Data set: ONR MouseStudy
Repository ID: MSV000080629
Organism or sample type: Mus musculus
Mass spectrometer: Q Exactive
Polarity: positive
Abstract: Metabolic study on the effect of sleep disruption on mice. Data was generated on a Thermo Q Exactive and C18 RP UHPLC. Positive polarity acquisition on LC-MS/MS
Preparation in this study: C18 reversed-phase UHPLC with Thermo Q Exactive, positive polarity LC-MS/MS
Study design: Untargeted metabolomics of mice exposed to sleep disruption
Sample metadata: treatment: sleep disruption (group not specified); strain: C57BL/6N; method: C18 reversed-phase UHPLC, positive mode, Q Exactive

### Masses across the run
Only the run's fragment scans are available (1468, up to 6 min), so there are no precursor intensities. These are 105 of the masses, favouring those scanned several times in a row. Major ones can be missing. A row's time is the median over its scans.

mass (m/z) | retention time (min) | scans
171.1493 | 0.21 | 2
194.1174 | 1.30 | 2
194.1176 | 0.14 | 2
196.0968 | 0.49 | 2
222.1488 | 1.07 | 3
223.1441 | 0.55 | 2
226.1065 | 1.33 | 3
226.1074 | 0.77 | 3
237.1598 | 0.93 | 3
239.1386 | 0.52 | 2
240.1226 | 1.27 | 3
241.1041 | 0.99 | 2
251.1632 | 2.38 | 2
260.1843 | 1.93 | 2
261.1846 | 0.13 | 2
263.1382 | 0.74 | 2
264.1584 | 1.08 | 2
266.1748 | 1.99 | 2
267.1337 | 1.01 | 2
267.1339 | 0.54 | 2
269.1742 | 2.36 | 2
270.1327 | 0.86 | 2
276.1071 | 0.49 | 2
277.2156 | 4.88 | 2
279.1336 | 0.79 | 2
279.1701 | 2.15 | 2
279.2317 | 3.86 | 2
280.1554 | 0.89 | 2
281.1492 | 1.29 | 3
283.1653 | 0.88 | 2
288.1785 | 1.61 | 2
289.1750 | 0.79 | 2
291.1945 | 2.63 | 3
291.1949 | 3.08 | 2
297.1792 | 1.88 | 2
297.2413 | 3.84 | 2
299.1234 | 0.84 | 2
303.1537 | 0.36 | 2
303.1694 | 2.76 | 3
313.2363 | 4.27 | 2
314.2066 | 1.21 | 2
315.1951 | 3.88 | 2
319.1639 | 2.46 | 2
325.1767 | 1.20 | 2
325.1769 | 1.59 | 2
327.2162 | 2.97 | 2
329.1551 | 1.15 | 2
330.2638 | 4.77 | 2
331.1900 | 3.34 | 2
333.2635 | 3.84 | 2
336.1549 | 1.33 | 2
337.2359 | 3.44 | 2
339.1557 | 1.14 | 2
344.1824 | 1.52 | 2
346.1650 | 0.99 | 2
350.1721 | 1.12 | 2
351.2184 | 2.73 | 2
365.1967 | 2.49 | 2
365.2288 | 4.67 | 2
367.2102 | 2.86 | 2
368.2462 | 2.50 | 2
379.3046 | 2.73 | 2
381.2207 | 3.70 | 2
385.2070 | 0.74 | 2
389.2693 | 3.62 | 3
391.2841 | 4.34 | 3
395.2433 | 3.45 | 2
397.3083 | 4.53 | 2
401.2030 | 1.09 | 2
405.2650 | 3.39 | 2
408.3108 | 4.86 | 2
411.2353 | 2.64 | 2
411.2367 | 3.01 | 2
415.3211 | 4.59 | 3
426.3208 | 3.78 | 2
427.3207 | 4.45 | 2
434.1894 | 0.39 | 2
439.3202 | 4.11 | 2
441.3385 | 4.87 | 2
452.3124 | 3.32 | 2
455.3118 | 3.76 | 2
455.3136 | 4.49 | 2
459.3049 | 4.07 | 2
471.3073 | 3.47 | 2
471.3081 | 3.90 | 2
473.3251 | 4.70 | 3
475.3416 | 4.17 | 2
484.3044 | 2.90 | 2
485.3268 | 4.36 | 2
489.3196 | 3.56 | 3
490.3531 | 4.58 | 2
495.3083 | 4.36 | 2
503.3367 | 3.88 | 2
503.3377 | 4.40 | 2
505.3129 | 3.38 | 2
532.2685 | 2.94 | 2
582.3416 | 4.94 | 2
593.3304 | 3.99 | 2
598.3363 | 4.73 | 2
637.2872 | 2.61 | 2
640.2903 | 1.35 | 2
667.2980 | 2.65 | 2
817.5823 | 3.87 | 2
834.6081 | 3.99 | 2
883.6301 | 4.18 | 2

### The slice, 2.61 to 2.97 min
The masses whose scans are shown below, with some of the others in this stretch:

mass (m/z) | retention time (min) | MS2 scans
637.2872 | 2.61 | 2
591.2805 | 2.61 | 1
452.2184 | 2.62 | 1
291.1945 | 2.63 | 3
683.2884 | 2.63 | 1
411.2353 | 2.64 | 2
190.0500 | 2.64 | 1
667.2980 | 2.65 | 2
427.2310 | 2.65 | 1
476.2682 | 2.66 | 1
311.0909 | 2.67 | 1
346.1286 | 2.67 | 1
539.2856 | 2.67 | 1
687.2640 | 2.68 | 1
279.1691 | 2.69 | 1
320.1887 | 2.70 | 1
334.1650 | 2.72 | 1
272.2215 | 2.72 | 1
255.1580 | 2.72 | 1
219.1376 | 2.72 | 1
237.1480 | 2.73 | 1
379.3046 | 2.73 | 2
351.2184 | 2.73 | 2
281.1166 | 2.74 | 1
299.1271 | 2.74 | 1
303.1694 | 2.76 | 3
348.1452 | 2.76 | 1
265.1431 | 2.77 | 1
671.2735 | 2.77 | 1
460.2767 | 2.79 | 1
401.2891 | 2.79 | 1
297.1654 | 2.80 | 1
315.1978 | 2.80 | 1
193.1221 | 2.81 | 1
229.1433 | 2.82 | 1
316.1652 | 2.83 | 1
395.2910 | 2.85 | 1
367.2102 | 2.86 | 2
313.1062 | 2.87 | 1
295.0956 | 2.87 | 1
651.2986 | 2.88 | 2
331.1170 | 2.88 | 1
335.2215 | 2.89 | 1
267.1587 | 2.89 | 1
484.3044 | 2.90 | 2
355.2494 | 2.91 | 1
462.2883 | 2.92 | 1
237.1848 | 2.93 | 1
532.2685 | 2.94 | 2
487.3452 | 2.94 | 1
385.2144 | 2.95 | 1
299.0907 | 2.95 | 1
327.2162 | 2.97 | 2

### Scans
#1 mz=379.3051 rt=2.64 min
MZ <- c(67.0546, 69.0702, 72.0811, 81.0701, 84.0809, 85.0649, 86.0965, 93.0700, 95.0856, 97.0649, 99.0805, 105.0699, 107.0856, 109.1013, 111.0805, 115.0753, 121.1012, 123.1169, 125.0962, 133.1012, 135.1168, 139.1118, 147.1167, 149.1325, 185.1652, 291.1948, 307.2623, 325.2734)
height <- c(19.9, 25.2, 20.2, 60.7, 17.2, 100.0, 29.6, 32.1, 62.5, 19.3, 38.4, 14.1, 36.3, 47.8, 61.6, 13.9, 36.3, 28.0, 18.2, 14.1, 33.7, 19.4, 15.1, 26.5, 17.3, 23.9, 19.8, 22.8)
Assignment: Losses from the precursor: 3 H2O to 325.2734. By mass alone: 149.1325 C11H17+, 147.1167 C11H15+, 139.1118 C9H15O+, 135.1168 C10H15+, 125.0962 C8H13O+, 123.1169 C9H15+, 109.1013 C8H13+, 107.0856 C8H11+, 105.0699 C8H9+, 99.0805 C6H11O+, 97.0649 C6H9O+, 95.0856 C7H11+, 93.0700 C7H9+, 86.0965 C5H12N+, 85.0649 C5H9O+, 84.0809 C5H10N+, 81.0701 C6H9+, 72.0811 C4H10N+, 69.0702 C5H9+, 67.0546 C5H7+. Commonly read as 86.0965 (leucine or isoleucine immonium), 84.0809 (lysine or pipecolate immonium), though other structures fit.

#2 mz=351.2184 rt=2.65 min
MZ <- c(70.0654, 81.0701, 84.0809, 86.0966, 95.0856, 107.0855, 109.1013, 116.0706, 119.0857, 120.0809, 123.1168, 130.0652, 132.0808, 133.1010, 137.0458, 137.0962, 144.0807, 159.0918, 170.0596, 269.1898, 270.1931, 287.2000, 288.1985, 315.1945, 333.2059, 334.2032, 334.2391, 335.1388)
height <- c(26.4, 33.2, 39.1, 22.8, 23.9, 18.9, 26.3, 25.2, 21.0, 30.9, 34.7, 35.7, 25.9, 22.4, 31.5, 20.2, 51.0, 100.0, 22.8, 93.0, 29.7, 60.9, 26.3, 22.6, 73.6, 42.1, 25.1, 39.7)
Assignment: By mass alone: 159.0918 C10H11N2+, 144.0807 C10H10N+, 137.0962 C9H13O+, 132.0808 C9H10N+, 130.0652 C9H8N+, 123.1168 C9H15+, 120.0809 C8H10N+, 119.0857 C9H11+, 116.0706 C5H10NO2+, 109.1013 C8H13+, 107.0855 C8H11+, 95.0856 C7H11+, 86.0966 C5H12N+, 84.0809 C5H10N+, 81.0701 C6H9+, 70.0654 C4H8N+. Commonly read as 159.0918 (tryptophan immonium), 130.0652 (indole methylene), 120.0809 (phenylalanine immonium), though other structures fit. Formula candidates: C21H27N4O+ 0.38.

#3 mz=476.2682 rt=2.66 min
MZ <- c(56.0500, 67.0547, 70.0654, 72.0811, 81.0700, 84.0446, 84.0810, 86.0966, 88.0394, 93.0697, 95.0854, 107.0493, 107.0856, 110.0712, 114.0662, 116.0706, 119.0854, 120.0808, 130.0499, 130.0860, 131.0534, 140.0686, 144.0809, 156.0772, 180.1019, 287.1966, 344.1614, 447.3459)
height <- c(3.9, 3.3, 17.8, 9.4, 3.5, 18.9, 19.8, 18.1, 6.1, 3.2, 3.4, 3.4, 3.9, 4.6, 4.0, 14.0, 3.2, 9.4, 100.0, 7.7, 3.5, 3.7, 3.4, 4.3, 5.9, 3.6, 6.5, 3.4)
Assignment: By mass alone: 130.0499 C5H8NO3+, 120.0808 C8H10N+, 116.0706 C5H10NO2+, 88.0394 C3H6NO2+, 86.0966 C5H12N+, 84.0810 C5H10N+, 84.0446 C4H6NO+, 72.0811 C4H10N+, 70.0654 C4H8N+. Commonly read as 86.0966 (leucine or isoleucine immonium), 84.0810 (lysine or pipecolate immonium), 84.0446 (glutamate or glutamine fragment), though other structures fit.

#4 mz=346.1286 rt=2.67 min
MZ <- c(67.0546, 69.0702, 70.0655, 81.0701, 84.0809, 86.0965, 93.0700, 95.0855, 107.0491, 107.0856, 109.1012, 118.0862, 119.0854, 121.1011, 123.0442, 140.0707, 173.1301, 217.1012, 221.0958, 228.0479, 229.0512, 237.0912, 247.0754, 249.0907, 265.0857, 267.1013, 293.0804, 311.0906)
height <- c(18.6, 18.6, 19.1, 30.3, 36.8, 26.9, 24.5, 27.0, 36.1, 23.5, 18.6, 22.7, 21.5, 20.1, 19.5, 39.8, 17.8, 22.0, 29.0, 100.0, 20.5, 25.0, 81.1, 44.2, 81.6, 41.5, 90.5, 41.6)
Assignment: Losses from the precursor: H2O + NH3 to 311.0906. By mass alone: 140.0707 C7H10NO2+, 123.0442 C7H7O2+, 119.0854 C9H11+, 118.0862 C5H12NO2+, 109.1012 C8H13+, 107.0856 C8H11+, 95.0855 C7H11+, 93.0700 C7H9+, 86.0965 C5H12N+, 84.0809 C5H10N+, 81.0701 C6H9+, 70.0655 C4H8N+, 69.0702 C5H9+, 67.0546 C5H7+. Commonly read as 86.0965 (leucine or isoleucine immonium), 84.0809 (lysine or pipecolate immonium), 70.0655 (proline immonium), though other structures fit.

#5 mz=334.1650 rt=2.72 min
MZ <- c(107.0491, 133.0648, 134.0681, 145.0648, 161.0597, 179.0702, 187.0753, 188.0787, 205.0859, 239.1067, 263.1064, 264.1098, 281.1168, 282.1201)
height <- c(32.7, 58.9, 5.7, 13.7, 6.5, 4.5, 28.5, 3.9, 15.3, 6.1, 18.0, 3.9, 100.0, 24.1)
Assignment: Likely formula C18H20O5 ([M+NH4]+, ion C18H24NO5+).
Peaks: 107.0491 C7H7O+; 133.0648 C9H9O+; 145.0648 C10H9O+; 161.0597 C10H9O2+; 179.0702 C10H11O3+; 187.0753 C12H11O2+; 205.0859 C12H13O3+; 239.1067 C16H15O2+; 263.1064 C18H15O2+; 281.1168 C18H17O3+ (2 H2O + NH3 lost)

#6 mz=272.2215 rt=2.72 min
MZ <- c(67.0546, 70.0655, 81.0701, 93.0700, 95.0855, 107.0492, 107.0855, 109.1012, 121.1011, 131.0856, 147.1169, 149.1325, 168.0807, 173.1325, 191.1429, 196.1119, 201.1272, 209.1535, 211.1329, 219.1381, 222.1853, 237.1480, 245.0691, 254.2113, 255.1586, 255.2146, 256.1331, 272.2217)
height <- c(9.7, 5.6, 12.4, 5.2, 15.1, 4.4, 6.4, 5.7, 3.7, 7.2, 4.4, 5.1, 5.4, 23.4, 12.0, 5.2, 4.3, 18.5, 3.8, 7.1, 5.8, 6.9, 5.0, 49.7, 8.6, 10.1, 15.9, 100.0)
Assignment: Likely formula C15H29NO3 ([M+H]+, ion C15H30NO3+).
Structure candidates for C15H29NO3 [M+H]+, most likely first: COC(=O)CCCCCCCC1CCC(O)C(C)N1 (40%); something else (60%)
Peaks: 67.0546 C5H7+; 70.0655 C4H8N+; 81.0701 C6H9+; 93.0700 C7H9+; 95.0855 C7H11+; 107.0492 C7H7O+; 107.0855 C8H11+; 109.1012 C8H13+; 131.0856 C10H11+; 147.1169 C11H15+; 149.1325 C11H17+; 173.1325 C13H17+; 191.1429 C13H19O+; 209.1535 C13H21O2+; 222.1853 C14H24NO+; 254.2113 C15H28NO2+ (H2O lost); 272.2217 C15H30NO3+ precursor

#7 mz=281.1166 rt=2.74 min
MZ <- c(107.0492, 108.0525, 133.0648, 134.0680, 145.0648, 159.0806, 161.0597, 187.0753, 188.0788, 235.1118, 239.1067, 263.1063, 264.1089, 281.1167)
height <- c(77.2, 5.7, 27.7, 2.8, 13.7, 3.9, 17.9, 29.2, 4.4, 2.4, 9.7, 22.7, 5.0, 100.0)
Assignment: Appears at about the same time as scan 5, and the two masses fit one molecule, C18H20O5, as [M+NH4]+ there and [M+H-2H2O]+ here. The ion is then C18H17O3+.
Peaks: 107.0492 C7H7O+; 133.0648 C9H9O+; 145.0648 C10H9O+; 159.0806 C11H11O+; 161.0597 C10H9O2+; 187.0753 C12H11O2+ (C6H6O lost); 239.1067 C16H15O2+ (C2H2O lost); 263.1063 C18H15O2+ (H2O lost); 281.1167 C18H17O3+ precursor

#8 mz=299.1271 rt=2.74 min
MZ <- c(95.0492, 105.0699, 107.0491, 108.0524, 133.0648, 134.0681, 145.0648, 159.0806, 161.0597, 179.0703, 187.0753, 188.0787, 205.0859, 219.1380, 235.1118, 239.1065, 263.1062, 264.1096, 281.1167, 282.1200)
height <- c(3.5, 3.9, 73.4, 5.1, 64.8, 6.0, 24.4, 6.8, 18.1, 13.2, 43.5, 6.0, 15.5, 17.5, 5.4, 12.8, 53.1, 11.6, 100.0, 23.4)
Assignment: Elutes with scan 5, and together they fit one molecule, C18H20O5, as [M+NH4]+ there and [M+H-H2O]+ here. Without that clue: C18H18O4, [M+H]+: Enterolactone or an isomer (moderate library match). O=C1OCC(Cc2cccc(O)c2)C1Cc1cccc(O)c1.
Peaks: 107.0491 C7H7O+; 133.0648 C9H9O+; 145.0648 C10H9O+; 159.0806 C11H11O+; 161.0597 C10H9O2+; 179.0703 C10H11O3+; 187.0753 C12H11O2+; 205.0859 C12H13O3+ (C6H6O lost); 235.1118 C17H15O+ (CH2O2 + H2O lost); 239.1065 C16H15O2+ (C2H4O2 lost); 263.1062 C18H15O2+ (2 H2O lost); 281.1167 C18H17O3+ (H2O lost)

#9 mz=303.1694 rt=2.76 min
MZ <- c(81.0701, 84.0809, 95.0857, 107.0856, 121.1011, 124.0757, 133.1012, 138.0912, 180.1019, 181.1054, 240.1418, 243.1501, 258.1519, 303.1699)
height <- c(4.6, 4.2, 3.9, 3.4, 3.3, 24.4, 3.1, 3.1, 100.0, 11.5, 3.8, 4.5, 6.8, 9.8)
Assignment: Best ion formula, uncertain: C17H23N2O3+.
Peaks: 81.0701 C6H9+; 84.0809 C5H10N+; 124.0757 C7H10NO+; 180.1019 C10H14NO2+; 243.1501 C15H19N2O+ (C2H4O2 lost); 303.1699 C17H23N2O3+ precursor

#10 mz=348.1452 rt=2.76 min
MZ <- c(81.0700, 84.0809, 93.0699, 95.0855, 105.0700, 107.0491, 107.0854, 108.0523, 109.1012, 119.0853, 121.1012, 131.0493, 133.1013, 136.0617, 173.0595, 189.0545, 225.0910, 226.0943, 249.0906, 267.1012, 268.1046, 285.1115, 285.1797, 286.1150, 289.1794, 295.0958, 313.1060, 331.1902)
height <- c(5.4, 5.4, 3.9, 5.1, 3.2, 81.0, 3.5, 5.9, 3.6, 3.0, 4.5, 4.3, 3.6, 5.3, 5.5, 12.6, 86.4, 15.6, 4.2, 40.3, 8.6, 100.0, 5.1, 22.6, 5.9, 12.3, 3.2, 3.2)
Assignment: Likely formula C18H18O6 ([M+NH4]+, ion C18H22NO6+).
Peaks: 81.0700 C6H9+; 95.0855 C7H11+; 107.0491 C7H7O+; 131.0493 C9H7O+; 173.0595 C11H9O2+; 189.0545 C11H9O3+; 225.0910 C15H13O2+; 249.0906 C17H13O2+; 267.1012 C17H15O3+; 285.1115 C17H17O4+ (CH5NO2 lost); 295.0958 C18H15O4+ (2 H2O + NH3 lost)

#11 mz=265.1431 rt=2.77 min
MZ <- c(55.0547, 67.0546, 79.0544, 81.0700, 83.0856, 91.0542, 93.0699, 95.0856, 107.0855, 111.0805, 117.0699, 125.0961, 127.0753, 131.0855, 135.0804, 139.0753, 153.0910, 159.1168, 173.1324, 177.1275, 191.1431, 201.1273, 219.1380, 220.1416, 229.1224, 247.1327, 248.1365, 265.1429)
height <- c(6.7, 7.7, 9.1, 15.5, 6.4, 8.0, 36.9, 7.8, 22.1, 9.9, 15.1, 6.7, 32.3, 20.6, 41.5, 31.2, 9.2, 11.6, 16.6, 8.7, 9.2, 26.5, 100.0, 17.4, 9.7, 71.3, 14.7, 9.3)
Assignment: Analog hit: a known compound | CC(C(=O)O)=C1CCC2(C)CCC(O)C(C)C2C1=O | [M+H]+ | delta -2.0157 | -H2. Formula C15H20O4, [M+H]+. The scaffold is a hypothesis.
Peaks: 67.0546 C5H7+; 79.0544 C6H7+; 81.0700 C6H9+; 83.0856 C6H11+; 91.0542 C7H7+; 93.0699 C7H9+; 95.0856 C7H11+; 107.0855 C8H11+; 111.0805 C7H11O+; 117.0699 C9H9+; 125.0961 C8H13O+; 131.0855 C10H11+; 135.0804 C9H11O+; 159.1168 C12H15+; 173.1324 C13H17+ (C2H4O4 lost); 191.1431 C13H19O+ (C2H2O3 lost); 201.1273 C14H17O+ (CH2O2 + H2O lost); 219.1380 C14H19O2+ (CH2O2 lost); 229.1224 C15H17O2+ (2 H2O lost); 247.1327 C15H19O3+ (H2O lost); 265.1429 C15H21O4+ precursor

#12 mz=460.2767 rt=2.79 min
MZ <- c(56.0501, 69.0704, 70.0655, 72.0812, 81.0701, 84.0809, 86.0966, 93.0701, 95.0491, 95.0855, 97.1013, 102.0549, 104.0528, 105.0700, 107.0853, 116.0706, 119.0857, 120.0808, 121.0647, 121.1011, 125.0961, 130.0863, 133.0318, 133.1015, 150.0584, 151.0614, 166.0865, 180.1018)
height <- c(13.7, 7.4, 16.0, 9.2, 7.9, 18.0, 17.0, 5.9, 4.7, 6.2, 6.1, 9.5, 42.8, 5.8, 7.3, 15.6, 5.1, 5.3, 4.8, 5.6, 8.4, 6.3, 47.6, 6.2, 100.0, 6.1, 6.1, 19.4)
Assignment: Best ion formula, uncertain: C23H39N3NaO5+. Another ion of the same compound would help confirm this. Some main peaks are unassigned, so the spectrum may be mixed.

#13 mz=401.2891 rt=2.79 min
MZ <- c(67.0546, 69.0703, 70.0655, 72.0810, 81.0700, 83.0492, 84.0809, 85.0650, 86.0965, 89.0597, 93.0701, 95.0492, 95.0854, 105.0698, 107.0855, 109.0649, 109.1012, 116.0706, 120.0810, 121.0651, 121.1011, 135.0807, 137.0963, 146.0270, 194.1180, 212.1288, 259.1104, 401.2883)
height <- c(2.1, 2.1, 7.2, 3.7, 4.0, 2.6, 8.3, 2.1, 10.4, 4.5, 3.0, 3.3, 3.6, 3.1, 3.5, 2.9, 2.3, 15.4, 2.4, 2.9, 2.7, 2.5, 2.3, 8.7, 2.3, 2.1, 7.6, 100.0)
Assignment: By mass alone: 137.0963 C9H13O+, 135.0807 C9H11O+, 121.0651 C8H9O+, 120.0810 C8H10N+, 116.0706 C5H10NO2+, 109.1012 C8H13+, 109.0649 C7H9O+, 107.0855 C8H11+, 105.0698 C8H9+, 95.0854 C7H11+, 95.0492 C6H7O+, 93.0701 C7H9+, 89.0597 C4H9O2+, 86.0965 C5H12N+, 85.0650 C5H9O+, 84.0809 C5H10N+, 83.0492 C5H7O+, 81.0700 C6H9+, 72.0810 C4H10N+, 70.0655 C4H8N+, 69.0703 C5H9+, 67.0546 C5H7+. Commonly read as 120.0810 (phenylalanine immonium), 89.0597 (polyethylene glycol unit), 86.0965 (leucine or isoleucine immonium), though other structures fit.

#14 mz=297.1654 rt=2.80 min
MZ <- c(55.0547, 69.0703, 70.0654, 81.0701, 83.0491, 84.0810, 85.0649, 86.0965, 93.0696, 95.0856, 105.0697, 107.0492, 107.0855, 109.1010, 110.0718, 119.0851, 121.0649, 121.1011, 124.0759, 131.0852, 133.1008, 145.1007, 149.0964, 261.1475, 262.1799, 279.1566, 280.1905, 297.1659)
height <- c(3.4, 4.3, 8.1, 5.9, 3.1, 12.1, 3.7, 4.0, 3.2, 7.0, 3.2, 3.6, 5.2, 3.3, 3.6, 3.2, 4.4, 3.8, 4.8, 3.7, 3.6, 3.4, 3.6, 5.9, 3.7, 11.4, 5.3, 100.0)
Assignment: Ion C11H25N2O7+; neutral C11H24N2O7, RDBE 1; structure open.
Peaks: 55.0547 C4H7+; 69.0703 C5H9+; 70.0654 C4H8N+; 81.0701 C6H9+; 83.0491 C5H7O+; 84.0810 C5H10N+; 85.0649 C5H9O+; 86.0965 C5H12N+; 93.0696 C7H9+; 95.0856 C7H11+; 105.0697 C8H9+; 107.0492 C7H7O+; 107.0855 C8H11+; 109.1010 C8H13+; 119.0851 C9H11+; 121.0649 C8H9O+; 124.0759 C7H10NO+; 131.0852 C10H11+; 149.0964 C10H13O+; 279.1566 C11H23N2O6+ (H2O lost); 297.1659 C11H25N2O7+ precursor

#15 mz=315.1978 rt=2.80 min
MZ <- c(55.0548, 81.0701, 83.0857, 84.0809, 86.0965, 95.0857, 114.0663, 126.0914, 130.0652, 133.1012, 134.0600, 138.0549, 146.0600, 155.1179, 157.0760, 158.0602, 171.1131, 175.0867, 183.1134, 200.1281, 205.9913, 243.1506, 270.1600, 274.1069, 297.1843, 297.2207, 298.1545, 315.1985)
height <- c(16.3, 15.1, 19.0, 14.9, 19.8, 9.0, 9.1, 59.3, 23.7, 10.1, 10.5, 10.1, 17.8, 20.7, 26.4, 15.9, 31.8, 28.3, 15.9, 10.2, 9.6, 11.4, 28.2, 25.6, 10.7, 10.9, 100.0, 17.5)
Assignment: By mass alone: 95.0857 C7H11+, 86.0965 C5H12N+, 84.0809 C5H10N+, 83.0857 C6H11+, 81.0701 C6H9+, 55.0548 C4H7+. Commonly read as 86.0965 (leucine or isoleucine immonium), though other structures fit.

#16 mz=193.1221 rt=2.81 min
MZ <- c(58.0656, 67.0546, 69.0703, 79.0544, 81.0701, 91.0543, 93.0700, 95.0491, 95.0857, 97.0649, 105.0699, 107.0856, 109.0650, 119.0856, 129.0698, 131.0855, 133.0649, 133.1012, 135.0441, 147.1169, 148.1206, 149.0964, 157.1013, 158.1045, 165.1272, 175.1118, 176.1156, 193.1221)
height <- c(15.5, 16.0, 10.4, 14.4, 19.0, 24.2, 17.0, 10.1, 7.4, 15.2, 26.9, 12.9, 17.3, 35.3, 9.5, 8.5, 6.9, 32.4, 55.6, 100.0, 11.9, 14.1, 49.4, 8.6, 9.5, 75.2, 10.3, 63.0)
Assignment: Ion formula C12H17O2+; adduct and structure open.
Peaks: 67.0546 C5H7+; 69.0703 C5H9+; 79.0544 C6H7+; 81.0701 C6H9+; 91.0543 C7H7+; 93.0700 C7H9+; 95.0491 C6H7O+ (C6H10O lost); 95.0857 C7H11+ (C5H6O2 lost); 97.0649 C6H9O+ (C6H8O lost); 105.0699 C8H9+ (C4H8O2 lost); 107.0856 C8H11+ (C4H6O2 lost); 109.0650 C7H9O+ (C5H8O lost); 119.0856 C9H11+ (C3H6O2 lost); 129.0698 C10H9+; 131.0855 C10H11+ (C2H6O2 lost); 133.0649 C9H9O+ (C3H8O lost); 135.0441 C8H7O2+ (C4H10 lost); 147.1169 C11H15+ (CH2O2 lost); 149.0964 C10H13O+ (C2H4O lost); 157.1013 C12H13+ (2 H2O lost); 165.1272 C11H17O+ (CO lost); 175.1118 C12H15O+ (H2O lost); 193.1221 C12H17O2+ precursor

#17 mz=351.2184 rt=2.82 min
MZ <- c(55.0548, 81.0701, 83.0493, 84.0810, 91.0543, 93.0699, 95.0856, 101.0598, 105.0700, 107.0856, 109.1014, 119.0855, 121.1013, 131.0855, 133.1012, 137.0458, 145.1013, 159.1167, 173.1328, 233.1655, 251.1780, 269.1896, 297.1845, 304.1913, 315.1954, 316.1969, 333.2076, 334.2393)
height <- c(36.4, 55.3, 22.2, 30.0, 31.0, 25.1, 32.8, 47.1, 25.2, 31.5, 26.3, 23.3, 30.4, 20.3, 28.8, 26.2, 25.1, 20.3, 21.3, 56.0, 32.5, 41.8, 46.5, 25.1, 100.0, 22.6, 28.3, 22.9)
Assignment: Losses from the precursor: H2O to 333.2076. By mass alone: 173.1328 C13H17+, 159.1167 C12H15+, 145.1013 C11H13+, 131.0855 C10H11+, 119.0855 C9H11+, 109.1014 C8H13+, 107.0856 C8H11+, 105.0700 C8H9+, 101.0598 C5H9O2+, 95.0856 C7H11+, 93.0699 C7H9+, 91.0543 C7H7+, 84.0810 C5H10N+, 83.0493 C5H7O+, 81.0701 C6H9+, 55.0548 C4H7+. Commonly read as 91.0543 (benzyl or tropylium), 84.0810 (lysine or pipecolate immonium), though other structures fit.

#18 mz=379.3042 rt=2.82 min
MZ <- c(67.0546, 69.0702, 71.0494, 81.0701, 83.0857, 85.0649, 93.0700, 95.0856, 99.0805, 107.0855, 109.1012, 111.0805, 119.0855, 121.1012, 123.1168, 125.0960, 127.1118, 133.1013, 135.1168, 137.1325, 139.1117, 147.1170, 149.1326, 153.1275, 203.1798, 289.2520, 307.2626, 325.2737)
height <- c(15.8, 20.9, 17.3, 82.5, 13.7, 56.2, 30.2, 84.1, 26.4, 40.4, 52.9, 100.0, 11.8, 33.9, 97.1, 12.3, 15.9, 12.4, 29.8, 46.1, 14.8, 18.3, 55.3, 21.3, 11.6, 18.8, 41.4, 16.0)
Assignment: Losses from the precursor: 3 H2O to 325.2737. By mass alone: 153.1275 C10H17O+, 149.1326 C11H17+, 147.1170 C11H15+, 137.1325 C10H17+, 135.1168 C10H15+, 127.1118 C8H15O+, 123.1168 C9H15+, 119.0855 C9H11+, 111.0805 C7H11O+, 109.1012 C8H13+, 107.0855 C8H11+, 99.0805 C6H11O+, 95.0856 C7H11+, 93.0700 C7H9+, 85.0649 C5H9O+, 83.0857 C6H11+, 81.0701 C6H9+, 71.0494 C4H7O+, 69.0702 C5H9+, 67.0546 C5H7+.

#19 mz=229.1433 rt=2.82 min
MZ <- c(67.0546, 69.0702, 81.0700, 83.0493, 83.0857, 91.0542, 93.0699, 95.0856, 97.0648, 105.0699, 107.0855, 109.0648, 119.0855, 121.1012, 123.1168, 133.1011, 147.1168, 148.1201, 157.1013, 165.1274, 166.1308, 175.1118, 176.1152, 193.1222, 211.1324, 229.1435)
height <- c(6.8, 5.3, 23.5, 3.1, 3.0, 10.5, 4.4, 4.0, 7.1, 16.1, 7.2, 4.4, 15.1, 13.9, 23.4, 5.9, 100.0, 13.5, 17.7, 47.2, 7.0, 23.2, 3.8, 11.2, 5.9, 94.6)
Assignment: [M+H]+ of C12H20O4. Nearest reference: FA 12:2;O2; the fit is partial.
Peaks: 67.0546 C5H7+; 69.0702 C5H9+; 81.0700 C6H9+; 83.0493 C5H7O+; 83.0857 C6H11+; 91.0542 C7H7+; 93.0699 C7H9+; 95.0856 C7H11+; 97.0648 C6H9O+; 105.0699 C8H9+; 107.0855 C8H11+; 109.0648 C7H9O+; 119.0855 C9H11+; 123.1168 C9H15+; 147.1168 C11H15+; 157.1013 C12H13+; 165.1274 C11H17O+ (CH2O2 + H2O lost); 175.1118 C12H15O+ (3 H2O lost); 193.1222 C12H17O2+ (2 H2O lost); 229.1435 C12H21O4+ precursor

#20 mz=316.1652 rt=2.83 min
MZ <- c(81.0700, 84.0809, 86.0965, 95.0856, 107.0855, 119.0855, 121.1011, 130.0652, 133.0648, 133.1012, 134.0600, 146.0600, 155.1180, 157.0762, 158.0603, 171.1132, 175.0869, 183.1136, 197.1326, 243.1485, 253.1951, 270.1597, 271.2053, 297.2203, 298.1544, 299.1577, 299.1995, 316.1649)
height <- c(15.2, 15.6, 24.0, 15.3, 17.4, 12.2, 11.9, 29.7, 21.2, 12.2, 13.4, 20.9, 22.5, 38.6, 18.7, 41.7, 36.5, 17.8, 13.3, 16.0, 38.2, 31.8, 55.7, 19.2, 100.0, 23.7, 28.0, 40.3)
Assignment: [M+H]+ of C17H21N3O3; probably CC(C)CC1NC(=O)C2CC3(O)c4ccccc4NC3N2C1=O or a near isomer.
Structure candidates for C17H21N3O3 [M+H]+, most likely first: CC(C)CC1NC(=O)C2CC3(O)c4ccccc4NC3N2C1=O (34%); CCC(C)C1NC(=O)C2CC3(O)c4ccccc4NC3N2C1=O (in silico) (5%); something else (61%)
Peaks: 81.0700 C6H9+; 84.0809 C5H10N+; 86.0965 C5H12N+; 95.0856 C7H11+; 107.0855 C8H11+; 119.0855 C9H11+; 130.0652 C9H8N+; 133.0648 C9H9O+; 134.0600 C8H8NO+; 146.0600 C9H8NO+; 155.1180 C8H15N2O+; 157.0762 C10H9N2+; 158.0603 C10H8NO+; 171.1132 C8H15N2O2+; 175.0869 C10H11N2O+; 183.1136 C9H15N2O2+; 197.1326 C15H17+; 243.1485 C15H19N2O+ (C2H3NO2 lost); 270.1597 C16H20N3O+ (CH2O2 lost); 298.1544 C17H20N3O2+ (H2O lost); 316.1649 C17H22N3O3+ precursor

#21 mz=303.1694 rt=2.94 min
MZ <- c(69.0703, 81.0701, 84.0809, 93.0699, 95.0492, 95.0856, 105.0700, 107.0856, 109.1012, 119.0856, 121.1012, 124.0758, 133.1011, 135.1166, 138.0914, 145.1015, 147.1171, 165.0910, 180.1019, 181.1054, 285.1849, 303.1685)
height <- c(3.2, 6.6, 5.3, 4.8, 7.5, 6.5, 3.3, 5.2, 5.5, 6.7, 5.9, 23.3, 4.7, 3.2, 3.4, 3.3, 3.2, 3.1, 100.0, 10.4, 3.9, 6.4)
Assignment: Best ion formula, uncertain: C17H23N2O3+.
Peaks: 81.0701 C6H9+; 84.0809 C5H10N+; 93.0699 C7H9+; 95.0492 C6H7O+; 95.0856 C7H11+; 107.0856 C8H11+; 109.1012 C8H13+; 119.0856 C9H11+; 124.0758 C7H10NO+; 180.1019 C10H14NO2+; 303.1685 C17H23N2O3+ precursor

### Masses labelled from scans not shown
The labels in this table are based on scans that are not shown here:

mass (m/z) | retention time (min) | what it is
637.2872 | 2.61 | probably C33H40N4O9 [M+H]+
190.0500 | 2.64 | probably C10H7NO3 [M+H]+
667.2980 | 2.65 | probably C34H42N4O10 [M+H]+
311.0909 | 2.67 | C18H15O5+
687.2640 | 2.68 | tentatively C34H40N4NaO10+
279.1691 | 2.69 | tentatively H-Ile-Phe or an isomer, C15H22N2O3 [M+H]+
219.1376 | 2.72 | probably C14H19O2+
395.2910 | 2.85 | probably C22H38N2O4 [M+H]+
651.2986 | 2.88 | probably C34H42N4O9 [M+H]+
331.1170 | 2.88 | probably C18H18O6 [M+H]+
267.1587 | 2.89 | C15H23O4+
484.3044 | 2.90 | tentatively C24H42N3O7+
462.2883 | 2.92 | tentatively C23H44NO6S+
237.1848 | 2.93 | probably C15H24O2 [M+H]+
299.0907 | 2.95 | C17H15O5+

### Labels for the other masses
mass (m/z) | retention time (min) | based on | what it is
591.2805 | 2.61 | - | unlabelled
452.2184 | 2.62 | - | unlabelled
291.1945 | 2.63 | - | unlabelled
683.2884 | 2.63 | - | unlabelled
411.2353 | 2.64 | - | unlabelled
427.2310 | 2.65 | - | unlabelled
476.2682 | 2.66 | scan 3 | unlabelled
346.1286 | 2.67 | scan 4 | unlabelled
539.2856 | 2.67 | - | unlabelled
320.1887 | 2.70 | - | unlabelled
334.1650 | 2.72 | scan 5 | probably C18H20O5 [M+NH4]+
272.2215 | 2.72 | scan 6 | probably C15H29NO3 [M+H]+
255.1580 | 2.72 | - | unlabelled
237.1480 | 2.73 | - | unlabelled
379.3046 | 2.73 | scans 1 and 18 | unlabelled
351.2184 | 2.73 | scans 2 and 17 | unlabelled
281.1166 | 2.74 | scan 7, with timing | probably [M+H-H2O]+ of the molecule that gives 299.1271 (tentatively Enterolactone or an isomer)
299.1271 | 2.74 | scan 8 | tentatively Enterolactone or an isomer, C18H18O4 [M+H]+
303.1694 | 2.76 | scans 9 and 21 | tentatively C17H23N2O3+
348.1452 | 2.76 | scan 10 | probably C18H18O6 [M+NH4]+
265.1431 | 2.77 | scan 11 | probably C15H20O4 [M+H]+
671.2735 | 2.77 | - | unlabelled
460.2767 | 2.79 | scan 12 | tentatively C23H39N3NaO5+ (the spectrum may be mixed)
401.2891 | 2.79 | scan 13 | unlabelled
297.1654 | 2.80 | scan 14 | C11H25N2O7+
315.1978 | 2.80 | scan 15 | unlabelled
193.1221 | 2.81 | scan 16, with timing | probably [M+H-2H2O]+ of the molecule that gives 229.1433 (tentatively FA 12:2;O2 or an isomer)
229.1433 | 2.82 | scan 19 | tentatively FA 12:2;O2 or an isomer, C12H20O4 [M+H]+
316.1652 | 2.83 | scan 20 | likely CC(C)CC1NC(=O)C2CC3(O)c4ccccc4NC3N2C1=O or an isomer, C17H21N3O3 [M+H]+
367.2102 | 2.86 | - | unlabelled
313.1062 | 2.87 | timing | probably [M+H-H2O]+ of the molecule that gives 331.1170 (C18H18O6)
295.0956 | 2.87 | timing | probably [M+H-2H2O]+ of the molecule that gives 331.1170 (C18H18O6)
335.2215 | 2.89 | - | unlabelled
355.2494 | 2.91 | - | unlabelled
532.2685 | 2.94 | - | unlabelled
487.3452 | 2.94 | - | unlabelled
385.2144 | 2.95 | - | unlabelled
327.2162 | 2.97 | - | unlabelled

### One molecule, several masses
- At 2.74 min, 2 masses probably come from one molecule, tentatively Enterolactone or an isomer (C18H18O4): 299.1271 [M+H]+ and 281.1166 [M+H-H2O]+.
- At 2.82 min, 2 masses probably come from one molecule, tentatively FA 12:2;O2 or an isomer (C12H20O4): 229.1433 [M+H]+ and 193.1221 [M+H-2H2O]+.
- At 2.88 min, 3 masses probably come from one molecule, C18H18O6: 331.1170 [M+H]+, 313.1062 [M+H-H2O]+ and 295.0956 [M+H-2H2O]+.